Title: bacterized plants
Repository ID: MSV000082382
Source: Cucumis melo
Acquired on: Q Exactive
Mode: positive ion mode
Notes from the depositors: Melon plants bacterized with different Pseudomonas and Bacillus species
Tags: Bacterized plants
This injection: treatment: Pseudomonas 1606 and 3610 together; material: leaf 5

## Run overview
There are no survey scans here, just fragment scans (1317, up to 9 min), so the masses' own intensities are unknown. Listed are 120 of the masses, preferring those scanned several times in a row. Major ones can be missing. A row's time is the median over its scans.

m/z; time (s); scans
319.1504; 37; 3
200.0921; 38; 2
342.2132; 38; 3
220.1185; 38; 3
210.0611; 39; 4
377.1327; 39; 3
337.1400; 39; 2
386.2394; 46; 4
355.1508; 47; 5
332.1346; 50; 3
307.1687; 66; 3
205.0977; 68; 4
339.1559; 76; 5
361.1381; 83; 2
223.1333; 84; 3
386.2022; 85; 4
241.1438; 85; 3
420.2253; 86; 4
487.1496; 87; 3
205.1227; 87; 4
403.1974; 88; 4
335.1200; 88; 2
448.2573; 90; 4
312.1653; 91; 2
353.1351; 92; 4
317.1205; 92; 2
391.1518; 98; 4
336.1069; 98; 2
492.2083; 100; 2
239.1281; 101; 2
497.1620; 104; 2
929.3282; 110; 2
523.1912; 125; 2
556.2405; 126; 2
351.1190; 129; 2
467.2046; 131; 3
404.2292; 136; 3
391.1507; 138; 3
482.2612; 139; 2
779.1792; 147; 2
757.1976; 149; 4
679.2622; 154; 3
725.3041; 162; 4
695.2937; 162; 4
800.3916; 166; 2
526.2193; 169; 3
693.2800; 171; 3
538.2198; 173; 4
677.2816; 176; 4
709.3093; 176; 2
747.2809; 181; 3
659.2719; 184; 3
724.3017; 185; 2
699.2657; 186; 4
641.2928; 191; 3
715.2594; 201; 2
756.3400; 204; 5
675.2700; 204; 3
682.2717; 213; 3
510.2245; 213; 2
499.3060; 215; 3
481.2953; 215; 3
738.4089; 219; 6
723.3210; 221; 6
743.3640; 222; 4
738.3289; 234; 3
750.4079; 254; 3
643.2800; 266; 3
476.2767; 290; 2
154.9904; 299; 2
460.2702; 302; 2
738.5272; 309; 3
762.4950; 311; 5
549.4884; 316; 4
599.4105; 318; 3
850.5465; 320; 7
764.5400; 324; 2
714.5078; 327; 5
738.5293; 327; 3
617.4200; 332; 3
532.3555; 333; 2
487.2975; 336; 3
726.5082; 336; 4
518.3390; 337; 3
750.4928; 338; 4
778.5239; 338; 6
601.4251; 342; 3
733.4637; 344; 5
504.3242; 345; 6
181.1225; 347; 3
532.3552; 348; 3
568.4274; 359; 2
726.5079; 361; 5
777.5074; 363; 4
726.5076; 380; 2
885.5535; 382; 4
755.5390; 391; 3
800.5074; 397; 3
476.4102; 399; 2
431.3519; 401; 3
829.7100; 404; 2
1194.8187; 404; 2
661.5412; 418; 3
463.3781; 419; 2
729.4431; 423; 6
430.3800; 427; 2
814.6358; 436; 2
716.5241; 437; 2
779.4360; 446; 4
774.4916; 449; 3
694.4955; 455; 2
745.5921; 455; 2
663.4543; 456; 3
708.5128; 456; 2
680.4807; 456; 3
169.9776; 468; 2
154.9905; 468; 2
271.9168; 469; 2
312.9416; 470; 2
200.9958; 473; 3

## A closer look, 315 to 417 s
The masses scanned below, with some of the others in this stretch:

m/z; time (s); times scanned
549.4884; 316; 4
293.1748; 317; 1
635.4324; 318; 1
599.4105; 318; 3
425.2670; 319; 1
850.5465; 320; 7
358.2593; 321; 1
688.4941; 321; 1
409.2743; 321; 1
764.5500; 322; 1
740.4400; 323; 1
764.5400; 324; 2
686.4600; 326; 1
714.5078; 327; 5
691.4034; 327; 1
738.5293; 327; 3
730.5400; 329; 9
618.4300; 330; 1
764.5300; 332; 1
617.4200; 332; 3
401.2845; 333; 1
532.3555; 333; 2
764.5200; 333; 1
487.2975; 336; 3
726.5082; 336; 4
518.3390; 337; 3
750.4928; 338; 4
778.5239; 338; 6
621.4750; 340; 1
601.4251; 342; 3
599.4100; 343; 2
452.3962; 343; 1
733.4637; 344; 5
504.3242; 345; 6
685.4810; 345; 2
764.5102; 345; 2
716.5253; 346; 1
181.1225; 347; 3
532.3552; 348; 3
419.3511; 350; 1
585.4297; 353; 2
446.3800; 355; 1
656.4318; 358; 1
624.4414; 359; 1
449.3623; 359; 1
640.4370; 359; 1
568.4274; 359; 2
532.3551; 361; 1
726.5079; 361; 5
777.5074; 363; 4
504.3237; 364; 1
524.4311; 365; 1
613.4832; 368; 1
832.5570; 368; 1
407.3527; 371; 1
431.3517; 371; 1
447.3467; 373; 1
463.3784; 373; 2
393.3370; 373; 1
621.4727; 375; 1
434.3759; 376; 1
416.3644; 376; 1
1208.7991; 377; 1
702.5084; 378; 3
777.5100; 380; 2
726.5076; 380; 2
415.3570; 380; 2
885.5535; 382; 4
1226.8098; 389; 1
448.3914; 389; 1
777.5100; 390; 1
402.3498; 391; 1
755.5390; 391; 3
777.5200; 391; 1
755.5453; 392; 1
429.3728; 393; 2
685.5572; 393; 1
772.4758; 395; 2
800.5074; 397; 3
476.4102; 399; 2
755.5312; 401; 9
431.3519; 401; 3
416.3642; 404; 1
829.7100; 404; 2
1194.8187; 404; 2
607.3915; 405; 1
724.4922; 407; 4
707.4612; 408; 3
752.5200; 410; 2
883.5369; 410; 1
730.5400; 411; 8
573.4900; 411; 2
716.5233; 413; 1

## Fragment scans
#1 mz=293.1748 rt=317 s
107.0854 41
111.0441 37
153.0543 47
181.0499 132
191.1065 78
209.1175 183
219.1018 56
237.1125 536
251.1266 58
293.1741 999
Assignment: Ion C17H25O4+, likely [M+H]+ of C17H24O4; structure open.
Assigned peaks: m/z 293.1741 precursor; m/z 237.1125 C13H17O4+ (loss of C4H8); m/z 219.1018 C13H15O3+ (loss of C4H10O); m/z 209.1175 C12H17O3+ (loss of C5H8O); m/z 191.1065 C12H15O2+; m/z 181.0499 C9H9O4+; m/z 153.0543 C8H9O3+; m/z 111.0441 C6H7O2+; m/z 107.0854 C8H11+

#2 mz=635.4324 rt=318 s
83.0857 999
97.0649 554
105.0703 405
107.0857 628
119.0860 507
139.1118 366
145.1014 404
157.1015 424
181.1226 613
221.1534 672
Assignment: Tentative composition C40H59O6+. This ion alone may not settle the call.
Assigned peaks: m/z 221.1534 C14H21O2+; m/z 181.1226 C11H17O2+; m/z 157.1015 C12H13+; m/z 145.1014 C11H13+; m/z 139.1118 C9H15O+; m/z 119.0860 C9H11+; m/z 107.0857 C8H11+; m/z 105.0703 C8H9+; m/z 97.0649 C6H9O+; m/z 83.0857 C6H11+

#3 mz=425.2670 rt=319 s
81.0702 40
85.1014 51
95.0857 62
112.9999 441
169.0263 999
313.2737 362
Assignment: [M+H]+ of C20H41O7P; a weak lead is CCCCCCCCCCCCCCCC(=O)OCC(O)COP(=O)(O)OC or something close to it. Class: Glycerophospholipids.
Assigned peaks: m/z 313.2737 C19H37O3+; m/z 169.0263 C4H10O5P+; m/z 112.9999 CH6O4P+; m/z 95.0857 C7H11+; m/z 85.1014 C6H13+; m/z 81.0702 C6H9+

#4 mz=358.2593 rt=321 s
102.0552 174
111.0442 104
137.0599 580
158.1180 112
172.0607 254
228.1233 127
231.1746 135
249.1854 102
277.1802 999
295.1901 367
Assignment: Tentative composition C19H36NO5+.
Assigned peaks: m/z 295.1901 C17H27O4+; m/z 277.1802 C17H25O3+; m/z 249.1854 C16H25O2+; m/z 231.1746 C16H23O+; m/z 228.1233 C11H18NO4+; m/z 172.0607 C7H10NO4+; m/z 158.1180 C8H16NO2+; m/z 137.0599 C8H9O2+; m/z 111.0442 C6H7O2+

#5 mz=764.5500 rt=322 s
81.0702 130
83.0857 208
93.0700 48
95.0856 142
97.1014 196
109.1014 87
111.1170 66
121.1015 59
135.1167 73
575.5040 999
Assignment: By mass alone: 135.1167 C10H15+, 121.1015 C9H13+, 111.1170 C8H15+, 109.1014 C8H13+, 97.1014 C7H13+, 95.0856 C7H11+, 83.0857 C6H11+, 81.0702 C6H9+. Formula: undetermined. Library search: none.

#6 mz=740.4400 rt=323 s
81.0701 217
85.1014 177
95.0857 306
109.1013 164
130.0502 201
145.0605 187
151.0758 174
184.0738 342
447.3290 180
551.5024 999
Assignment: By mass alone: 151.0758 C9H11O2+, 145.0605 C5H9N2O3+, 130.0502 C5H8NO3+, 109.1013 C8H13+, 95.0857 C7H11+, 85.1014 C6H13+, 81.0701 C6H9+. Formula: undetermined. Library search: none.

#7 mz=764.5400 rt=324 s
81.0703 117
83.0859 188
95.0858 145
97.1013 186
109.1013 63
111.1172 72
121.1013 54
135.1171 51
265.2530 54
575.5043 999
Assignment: By mass alone: 135.1171 C10H15+, 121.1013 C9H13+, 111.1172 C8H15+, 109.1013 C8H13+, 97.1013 C7H13+, 95.0858 C7H11+, 83.0859 C6H11+, 81.0703 C6H9+. Formula: undetermined. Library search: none.

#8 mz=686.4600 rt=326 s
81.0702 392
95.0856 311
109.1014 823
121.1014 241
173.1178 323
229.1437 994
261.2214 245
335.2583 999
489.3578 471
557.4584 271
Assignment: By mass alone: 173.1178 C9H17O3+, 121.1014 C9H13+, 109.1014 C8H13+, 95.0856 C7H11+, 81.0702 C6H9+. Tentative formulas, best first: C33H69NO11P+ 0.17. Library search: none.

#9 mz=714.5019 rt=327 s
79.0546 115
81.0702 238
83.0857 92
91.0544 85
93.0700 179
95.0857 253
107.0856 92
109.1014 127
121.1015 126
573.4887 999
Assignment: By mass alone: 121.1015 C9H13+, 109.1014 C8H13+, 107.0856 C8H11+, 95.0857 C7H11+, 93.0700 C7H9+, 91.0544 C7H7+, 83.0857 C6H11+, 81.0702 C6H9+, 79.0546 C6H7+. Formula: undetermined. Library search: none.

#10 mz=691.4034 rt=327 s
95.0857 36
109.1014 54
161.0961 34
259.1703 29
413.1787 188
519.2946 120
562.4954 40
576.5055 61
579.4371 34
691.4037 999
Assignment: Tentative composition C36H60NaO11+.
Assigned peaks: m/z 691.4037 precursor; m/z 413.1787 C18H30NaO9+; m/z 259.1703 C17H23O2+; m/z 161.0961 C11H13O+; m/z 109.1014 C8H13+; m/z 95.0857 C7H11+

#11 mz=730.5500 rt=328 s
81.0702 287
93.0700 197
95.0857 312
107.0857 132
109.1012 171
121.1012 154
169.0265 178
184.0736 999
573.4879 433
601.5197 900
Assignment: By mass alone: 121.1012 C9H13+, 109.1012 C8H13+, 107.0857 C8H11+, 95.0857 C7H11+, 93.0700 C7H9+, 81.0702 C6H9+. Formula: undetermined. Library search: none.

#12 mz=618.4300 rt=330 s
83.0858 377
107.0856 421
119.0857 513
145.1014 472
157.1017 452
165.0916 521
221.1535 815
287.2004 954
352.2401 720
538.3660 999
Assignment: By mass alone: 165.0916 C10H13O2+, 157.1017 C12H13+, 145.1014 C11H13+, 119.0857 C9H11+, 107.0856 C8H11+, 83.0858 C6H11+. Formula: undetermined. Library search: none.

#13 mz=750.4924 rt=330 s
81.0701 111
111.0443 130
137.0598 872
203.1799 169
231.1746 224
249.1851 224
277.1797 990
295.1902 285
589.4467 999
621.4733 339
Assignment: By mass alone: 111.0443 C6H7O2+, 81.0701 C6H9+. Tentative formulas, best first: C38H73NO11P+ 0.47. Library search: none.

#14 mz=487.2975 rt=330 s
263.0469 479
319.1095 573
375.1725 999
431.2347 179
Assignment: Tentatively CC(C)(C)c1cc2c(c(C(C)(C)C)c1)OP(=O)(O)Oc1c(cc(C(C)(C)C)cc1C(C)(C)C)C2 (C29H43O4P, [M+H]+).
Candidates for C29H43O4P [M+H]+, with the chance of each: CC(C)(C)c1cc2c(c(C(C)(C)C)c1)OP(=O)(O)Oc1c(cc(C(C)(C)C)cc1C(C)(C)C)C2: 54%; CC(C)(C)c1ccc2c(C(C)(C)C)c1Cc1c(C(C)(C)C)ccc(c1C(C)(C)C)OP(=O)(O)O2: 4%; COP1(=O)Oc2c(cc(C(C)(C)C)cc2C(C)(C)C)-c2cc(C(C)(C)C)cc(C(C)(C)C)c2O1: 4%; CC(C)(C)c1cc2c(c(C(C)(C)C)c1)Cc1c(cc(C(C)(C)C)cc1C(C)(C)C)OP(=O)(O)O2: 4%; other: 34%
Assigned peaks: m/z 431.2347 C25H36O4P+ (loss of C4H8); m/z 375.1725 C21H28O4P+; m/z 319.1095 C17H20O4P+; m/z 263.0469 C13H12O4P+

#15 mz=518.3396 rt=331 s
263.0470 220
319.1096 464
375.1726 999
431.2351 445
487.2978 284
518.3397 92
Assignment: Mass differences fit CH5N to 487.2978. Tentative formulas, best first: C30H49NO4P+ 0.34. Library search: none.

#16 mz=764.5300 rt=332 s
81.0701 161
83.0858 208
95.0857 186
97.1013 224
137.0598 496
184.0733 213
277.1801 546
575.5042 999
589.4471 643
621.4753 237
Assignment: By mass alone: 97.1013 C7H13+, 95.0857 C7H11+, 83.0858 C6H11+, 81.0701 C6H9+. Formula: undetermined. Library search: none.

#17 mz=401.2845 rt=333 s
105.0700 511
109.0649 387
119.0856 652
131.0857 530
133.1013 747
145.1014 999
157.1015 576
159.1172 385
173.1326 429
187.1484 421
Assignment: Tentative formulas, best first: C29H37O+ 0.89. Assuming C29H37O+: fragment formulas: 187.1484 C14H19+, 173.1326 C13H17+, 159.1172 C12H15+, 157.1015 C12H13+, 145.1014 C11H13+, 133.1013 C10H13+, 131.0857 C10H11+, 119.0856 C9H11+, 109.0649 C7H9O+, 105.0700 C8H9+. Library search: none.

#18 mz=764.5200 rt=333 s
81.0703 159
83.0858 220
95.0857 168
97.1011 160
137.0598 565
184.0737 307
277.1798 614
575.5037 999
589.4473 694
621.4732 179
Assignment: Tentative composition C43H75NO8P+.
Assigned peaks: m/z 575.5037 C37H67O4+; m/z 277.1798 C17H25O3+; m/z 184.0737 C5H15NO4P+; m/z 137.0598 C8H9O2+; m/z 97.1011 C7H13+; m/z 95.0857 C7H11+; m/z 83.0858 C6H11+; m/z 81.0703 C6H9+

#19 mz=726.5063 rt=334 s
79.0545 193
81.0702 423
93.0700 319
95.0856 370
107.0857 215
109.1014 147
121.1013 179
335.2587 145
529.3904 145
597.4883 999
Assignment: [M+NH4]+ of C40H69O8P; a weak lead is CCC=CCC=CCC=CCCCCCCCC(=O)OC(COC(=O)CCCCCCCC=CCC=CCCCCC)COP(=O)(O)OC or something close to it.
Assigned peaks: m/z 529.3904 C33H53O5+; m/z 335.2587 C21H35O3+; m/z 121.1013 C9H13+; m/z 109.1014 C8H13+; m/z 107.0857 C8H11+; m/z 95.0856 C7H11+; m/z 93.0700 C7H9+; m/z 81.0702 C6H9+; m/z 79.0545 C6H7+

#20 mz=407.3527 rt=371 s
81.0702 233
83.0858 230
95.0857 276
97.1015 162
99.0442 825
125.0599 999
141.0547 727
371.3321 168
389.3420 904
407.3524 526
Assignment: Composition C26H47O3+; not identified further.
Assigned peaks: m/z 407.3524 precursor; m/z 389.3420 C26H45O2+ (loss of H2O); m/z 371.3321 C26H43O+ (loss of 2 H2O); m/z 141.0547 C7H9O3+; m/z 125.0599 C7H9O2+; m/z 99.0442 C5H7O2+; m/z 97.1015 C7H13+; m/z 95.0857 C7H11+; m/z 83.0858 C6H11+; m/z 81.0702 C6H9+

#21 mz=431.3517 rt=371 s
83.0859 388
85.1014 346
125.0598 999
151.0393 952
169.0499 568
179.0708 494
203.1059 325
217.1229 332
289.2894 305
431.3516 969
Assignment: Composition C28H47O3+; not identified further.
Assigned peaks: m/z 431.3516 precursor; m/z 289.2894 C21H37+; m/z 217.1229 C14H17O2+; m/z 179.0708 C10H11O3+; m/z 151.0393 C8H7O3+; m/z 125.0598 C7H9O2+; m/z 85.1014 C6H13+; m/z 83.0859 C6H11+

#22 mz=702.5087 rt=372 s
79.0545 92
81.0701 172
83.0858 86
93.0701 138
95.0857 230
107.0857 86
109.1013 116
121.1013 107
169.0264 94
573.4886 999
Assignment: Composition C38H73NO8P+; not identified further. Class: Glycerophospholipids.
Assigned peaks: m/z 573.4886 C37H65O4+; m/z 169.0264 C4H10O5P+; m/z 121.1013 C9H13+; m/z 109.1013 C8H13+; m/z 107.0857 C8H11+; m/z 95.0857 C7H11+; m/z 93.0701 C7H9+; m/z 83.0858 C6H11+; m/z 81.0701 C6H9+; m/z 79.0545 C6H7+

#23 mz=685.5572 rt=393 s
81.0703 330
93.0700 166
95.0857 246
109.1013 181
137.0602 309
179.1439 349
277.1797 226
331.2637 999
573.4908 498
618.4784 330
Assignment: By mass alone: 137.0602 C8H9O2+, 109.1013 C8H13+, 95.0857 C7H11+, 93.0700 C7H9+, 81.0703 C6H9+. Formula: undetermined. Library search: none.

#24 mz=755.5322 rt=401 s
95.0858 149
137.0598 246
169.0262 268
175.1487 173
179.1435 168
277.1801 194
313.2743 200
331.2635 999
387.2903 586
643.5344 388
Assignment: By mass alone: 95.0858 C7H11+. Tentative formulas, best first: C41H76N2O8P+ 0.10. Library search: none.

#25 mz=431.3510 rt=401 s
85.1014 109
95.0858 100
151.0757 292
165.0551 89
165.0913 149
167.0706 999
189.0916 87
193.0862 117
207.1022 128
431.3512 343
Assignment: Ion C28H47O3+, likely [M+H]+ of C28H46O3; structure open.
Candidates for C28H46O3 [M+H]+, with the chance of each: CC(=CCC1=C(O)C(C)=C(C)C(=O)C1=O)CCCC(C)CCCC(C)CCCC(C)C: 25%; CC1=C(C)C2=C(CCC(C)(CCCC(C)CCCC(C)CCCC(C)C)O2)C(=O)C1=O: 19%; 2-hexadecyl-2,7,8-trimethyl-3,4-dihydrochromene-5,6-dione, CCCCCCCCCCCCCCCCC1(C)CCC2=C(O1)C(C)=C(C)C(=O)C2=O: 3%; other: 53%
Assigned peaks: m/z 431.3512 precursor; m/z 207.1022 C12H15O3+; m/z 193.0862 C11H13O3+; m/z 189.0916 C12H13O2+; m/z 167.0706 C9H11O3+; m/z 165.0913 C10H13O2+; m/z 165.0551 C9H9O3+; m/z 151.0757 C9H11O2+; m/z 95.0858 C7H11+; m/z 85.1014 C6H13+

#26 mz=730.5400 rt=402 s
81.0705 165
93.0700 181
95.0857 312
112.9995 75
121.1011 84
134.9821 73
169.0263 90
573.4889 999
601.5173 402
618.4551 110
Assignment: Tentative composition C40H77NO8P+.
Assigned peaks: m/z 573.4889 C37H65O4+; m/z 169.0263 C4H10O5P+; m/z 121.1011 C9H13+; m/z 112.9995 CH6O4P+; m/z 95.0857 C7H11+; m/z 93.0700 C7H9+; m/z 81.0705 C6H9+

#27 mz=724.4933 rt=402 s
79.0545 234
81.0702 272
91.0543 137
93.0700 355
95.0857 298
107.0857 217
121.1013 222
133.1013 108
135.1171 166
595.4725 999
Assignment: Likely CCC=CCC=CCC=CCCCCCCCC(=O)OCC(COP(=O)(O)OC)OC(=O)CCCCCCCC=CCC=CCC=CCC or a close isomer (C40H67O8P, [M+NH4]+).
Assigned peaks: m/z 135.1171 C10H15+; m/z 133.1013 C10H13+; m/z 121.1013 C9H13+; m/z 107.0857 C8H11+; m/z 95.0857 C7H11+; m/z 93.0700 C7H9+; m/z 91.0543 C7H7+; m/z 81.0702 C6H9+; m/z 79.0545 C6H7+

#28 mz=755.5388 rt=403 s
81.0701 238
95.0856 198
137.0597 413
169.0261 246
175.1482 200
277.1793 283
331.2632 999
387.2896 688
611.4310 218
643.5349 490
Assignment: By mass alone: 95.0856 C7H11+, 81.0701 C6H9+. Formula: undetermined. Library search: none.

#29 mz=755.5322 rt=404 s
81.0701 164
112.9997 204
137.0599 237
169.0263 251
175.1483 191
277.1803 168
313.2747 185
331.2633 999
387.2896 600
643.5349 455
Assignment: By mass alone: 81.0701 C6H9+. Formula: undetermined. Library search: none.

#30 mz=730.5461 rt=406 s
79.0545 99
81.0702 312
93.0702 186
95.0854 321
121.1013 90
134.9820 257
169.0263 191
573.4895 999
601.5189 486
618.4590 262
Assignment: By mass alone: 121.1013 C9H13+, 95.0854 C7H11+, 93.0702 C7H9+, 81.0702 C6H9+, 79.0545 C6H7+. Formula: undetermined. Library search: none.

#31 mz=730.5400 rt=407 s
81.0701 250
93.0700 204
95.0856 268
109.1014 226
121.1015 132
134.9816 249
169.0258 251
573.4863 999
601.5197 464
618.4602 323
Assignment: Tentative composition C40H77NO8P+.
Assigned peaks: m/z 601.5197 C39H69O4+; m/z 573.4863 C37H65O4+; m/z 169.0258 C4H10O5P+; m/z 121.1015 C9H13+; m/z 109.1014 C8H13+; m/z 95.0856 C7H11+; m/z 93.0700 C7H9+; m/z 81.0701 C6H9+

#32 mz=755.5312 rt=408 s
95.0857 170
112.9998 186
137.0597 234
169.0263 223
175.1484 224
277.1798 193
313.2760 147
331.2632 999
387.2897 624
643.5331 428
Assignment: By mass alone: 95.0857 C7H11+. Formula: undetermined. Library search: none.

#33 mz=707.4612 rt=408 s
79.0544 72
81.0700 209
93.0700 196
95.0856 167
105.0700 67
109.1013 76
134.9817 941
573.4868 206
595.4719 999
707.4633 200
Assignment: Ion C38H69NaO8P+, likely [M+Na]+ of C38H69O8P; structure open.
Assigned peaks: m/z 707.4633 precursor; m/z 134.9817 CH5NaO4P+; m/z 109.1013 C8H13+; m/z 105.0700 C8H9+; m/z 95.0856 C7H11+; m/z 93.0700 C7H9+; m/z 81.0700 C6H9+; m/z 79.0544 C6H7+

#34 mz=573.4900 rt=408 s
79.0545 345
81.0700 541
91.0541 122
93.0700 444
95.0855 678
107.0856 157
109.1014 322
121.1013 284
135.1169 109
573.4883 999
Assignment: By mass alone: 135.1169 C10H15+, 121.1013 C9H13+, 109.1014 C8H13+, 107.0856 C8H11+, 95.0855 C7H11+, 93.0700 C7H9+, 91.0541 C7H7+, 81.0700 C6H9+, 79.0545 C6H7+. Commonly read as 91.0541 (benzyl or tropylium), though other structures fit. Tentative formulas, best first: C37H65O4+ 0.49. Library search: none.

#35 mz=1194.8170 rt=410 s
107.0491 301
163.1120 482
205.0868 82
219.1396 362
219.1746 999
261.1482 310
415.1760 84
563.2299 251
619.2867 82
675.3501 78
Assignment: By mass alone: 163.1120 C11H15O+, 107.0491 C7H7O+. Formula: undetermined. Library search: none.

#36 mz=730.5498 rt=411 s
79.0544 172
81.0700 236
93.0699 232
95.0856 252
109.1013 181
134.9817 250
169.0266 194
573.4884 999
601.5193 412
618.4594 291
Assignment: By mass alone: 109.1013 C8H13+, 95.0856 C7H11+, 93.0699 C7H9+, 81.0700 C6H9+, 79.0544 C6H7+. Formula: undetermined. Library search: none.

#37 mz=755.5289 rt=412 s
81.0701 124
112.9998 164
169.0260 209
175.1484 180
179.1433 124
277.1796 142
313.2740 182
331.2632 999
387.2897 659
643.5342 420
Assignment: By mass alone: 81.0701 C6H9+. Formula: undetermined. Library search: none.

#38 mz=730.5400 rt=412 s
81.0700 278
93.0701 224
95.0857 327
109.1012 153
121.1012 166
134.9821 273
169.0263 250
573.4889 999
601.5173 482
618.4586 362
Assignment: Tentative composition C40H77NO8P+.
Assigned peaks: m/z 573.4889 C37H65O4+; m/z 169.0263 C4H10O5P+; m/z 121.1012 C9H13+; m/z 109.1012 C8H13+; m/z 95.0857 C7H11+; m/z 93.0701 C7H9+; m/z 81.0700 C6H9+

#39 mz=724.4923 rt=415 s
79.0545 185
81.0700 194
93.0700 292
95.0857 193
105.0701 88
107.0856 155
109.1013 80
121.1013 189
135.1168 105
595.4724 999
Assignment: Composition C38H72NNaO8P+; not identified further. This ion alone may not settle the call.
Assigned peaks: m/z 135.1168 C10H15+; m/z 121.1013 C9H13+; m/z 109.1013 C8H13+; m/z 107.0856 C8H11+; m/z 105.0701 C8H9+; m/z 95.0857 C7H11+; m/z 93.0700 C7H9+; m/z 81.0700 C6H9+; m/z 79.0545 C6H7+

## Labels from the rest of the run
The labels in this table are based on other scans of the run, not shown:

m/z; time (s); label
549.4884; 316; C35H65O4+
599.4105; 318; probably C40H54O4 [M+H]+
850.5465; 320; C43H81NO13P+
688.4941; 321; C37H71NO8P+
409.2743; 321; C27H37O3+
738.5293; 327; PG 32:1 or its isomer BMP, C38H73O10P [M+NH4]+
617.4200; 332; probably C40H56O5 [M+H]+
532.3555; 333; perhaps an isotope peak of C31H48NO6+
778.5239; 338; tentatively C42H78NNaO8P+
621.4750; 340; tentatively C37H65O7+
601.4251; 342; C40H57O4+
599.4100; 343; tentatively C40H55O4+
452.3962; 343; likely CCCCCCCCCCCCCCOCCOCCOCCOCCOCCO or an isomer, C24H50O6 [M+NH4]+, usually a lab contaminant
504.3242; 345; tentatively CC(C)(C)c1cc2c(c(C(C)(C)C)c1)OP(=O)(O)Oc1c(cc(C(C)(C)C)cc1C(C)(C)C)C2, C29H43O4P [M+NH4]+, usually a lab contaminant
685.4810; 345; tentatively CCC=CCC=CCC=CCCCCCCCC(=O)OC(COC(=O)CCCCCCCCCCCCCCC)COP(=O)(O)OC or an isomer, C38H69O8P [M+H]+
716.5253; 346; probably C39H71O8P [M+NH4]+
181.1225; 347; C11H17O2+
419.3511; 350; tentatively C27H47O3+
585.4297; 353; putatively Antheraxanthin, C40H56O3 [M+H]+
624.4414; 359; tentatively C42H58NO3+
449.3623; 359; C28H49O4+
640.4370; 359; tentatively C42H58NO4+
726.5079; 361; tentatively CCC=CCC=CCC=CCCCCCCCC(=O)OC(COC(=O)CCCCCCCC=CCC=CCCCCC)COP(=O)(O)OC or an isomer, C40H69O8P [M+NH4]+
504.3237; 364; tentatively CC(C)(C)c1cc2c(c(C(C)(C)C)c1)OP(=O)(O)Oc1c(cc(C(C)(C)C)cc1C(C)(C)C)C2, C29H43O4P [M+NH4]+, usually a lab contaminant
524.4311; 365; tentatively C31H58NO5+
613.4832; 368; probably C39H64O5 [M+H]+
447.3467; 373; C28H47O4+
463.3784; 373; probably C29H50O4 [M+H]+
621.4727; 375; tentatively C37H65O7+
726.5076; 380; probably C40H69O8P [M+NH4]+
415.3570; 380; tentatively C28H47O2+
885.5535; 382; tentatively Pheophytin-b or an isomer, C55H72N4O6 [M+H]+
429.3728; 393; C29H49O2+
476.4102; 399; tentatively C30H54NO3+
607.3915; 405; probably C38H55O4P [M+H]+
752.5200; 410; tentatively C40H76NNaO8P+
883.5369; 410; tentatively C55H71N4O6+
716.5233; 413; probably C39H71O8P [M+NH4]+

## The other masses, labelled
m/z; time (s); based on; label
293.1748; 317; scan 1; probably C17H24O4 [M+H]+
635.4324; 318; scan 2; tentatively C40H59O6+
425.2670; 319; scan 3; tentatively CCCCCCCCCCCCCCCC(=O)OCC(O)COP(=O)(O)OC or an isomer, C20H41O7P [M+H]+
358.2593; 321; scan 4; tentatively C19H36NO5+
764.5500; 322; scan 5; unlabelled
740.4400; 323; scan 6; unlabelled
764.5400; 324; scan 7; unlabelled
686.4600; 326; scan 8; unlabelled
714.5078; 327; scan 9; unlabelled
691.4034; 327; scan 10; tentatively C36H60NaO11+
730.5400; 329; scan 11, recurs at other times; unlabelled (perhaps background, or a peak's tail)
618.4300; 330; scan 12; unlabelled
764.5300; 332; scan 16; unlabelled
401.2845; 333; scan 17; unlabelled
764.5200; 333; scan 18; tentatively C43H75NO8P+
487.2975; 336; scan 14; tentatively CC(C)(C)c1cc2c(c(C(C)(C)C)c1)OP(=O)(O)Oc1c(cc(C(C)(C)C)cc1C(C)(C)C)C2, C29H43O4P [M+H]+, usually a lab contaminant
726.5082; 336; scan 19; tentatively CCC=CCC=CCC=CCCCCCCCC(=O)OC(COC(=O)CCCCCCCC=CCC=CCCCCC)COP(=O)(O)OC or an isomer, C40H69O8P [M+NH4]+
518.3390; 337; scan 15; unlabelled
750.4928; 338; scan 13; unlabelled
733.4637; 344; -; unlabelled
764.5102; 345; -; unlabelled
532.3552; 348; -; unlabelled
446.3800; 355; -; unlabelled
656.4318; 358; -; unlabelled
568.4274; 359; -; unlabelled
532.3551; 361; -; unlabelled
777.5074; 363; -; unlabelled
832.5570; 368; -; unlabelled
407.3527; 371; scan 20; C26H47O3+
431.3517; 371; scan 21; C28H47O3+
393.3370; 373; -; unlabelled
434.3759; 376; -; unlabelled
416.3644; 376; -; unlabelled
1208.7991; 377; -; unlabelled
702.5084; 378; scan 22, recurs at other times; C38H73NO8P+ (perhaps background, or a peak's tail)
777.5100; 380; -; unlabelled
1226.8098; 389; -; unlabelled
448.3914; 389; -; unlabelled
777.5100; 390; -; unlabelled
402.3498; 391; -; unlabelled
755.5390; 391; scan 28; unlabelled
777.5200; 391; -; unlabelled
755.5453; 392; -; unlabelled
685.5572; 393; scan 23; unlabelled
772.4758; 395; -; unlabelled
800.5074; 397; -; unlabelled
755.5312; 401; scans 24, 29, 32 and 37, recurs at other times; unlabelled (perhaps background, or a peak's tail)
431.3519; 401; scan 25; probably C28H46O3 [M+H]+
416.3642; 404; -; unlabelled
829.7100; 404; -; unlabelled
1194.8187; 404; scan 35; unlabelled
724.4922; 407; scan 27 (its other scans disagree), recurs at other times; likely CCC=CCC=CCC=CCCCCCCCC(=O)OCC(COP(=O)(O)OC)OC(=O)CCCCCCCC=CCC=CCC=CCC or an isomer, C40H67O8P [M+NH4]+ (perhaps background, or a peak's tail)
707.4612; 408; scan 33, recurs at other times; probably C38H69O8P [M+Na]+ (perhaps background, or a peak's tail)
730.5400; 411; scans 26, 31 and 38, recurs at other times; tentatively C40H77NO8P+ (perhaps background, or a peak's tail)
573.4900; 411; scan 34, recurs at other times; unlabelled (perhaps background, or a peak's tail)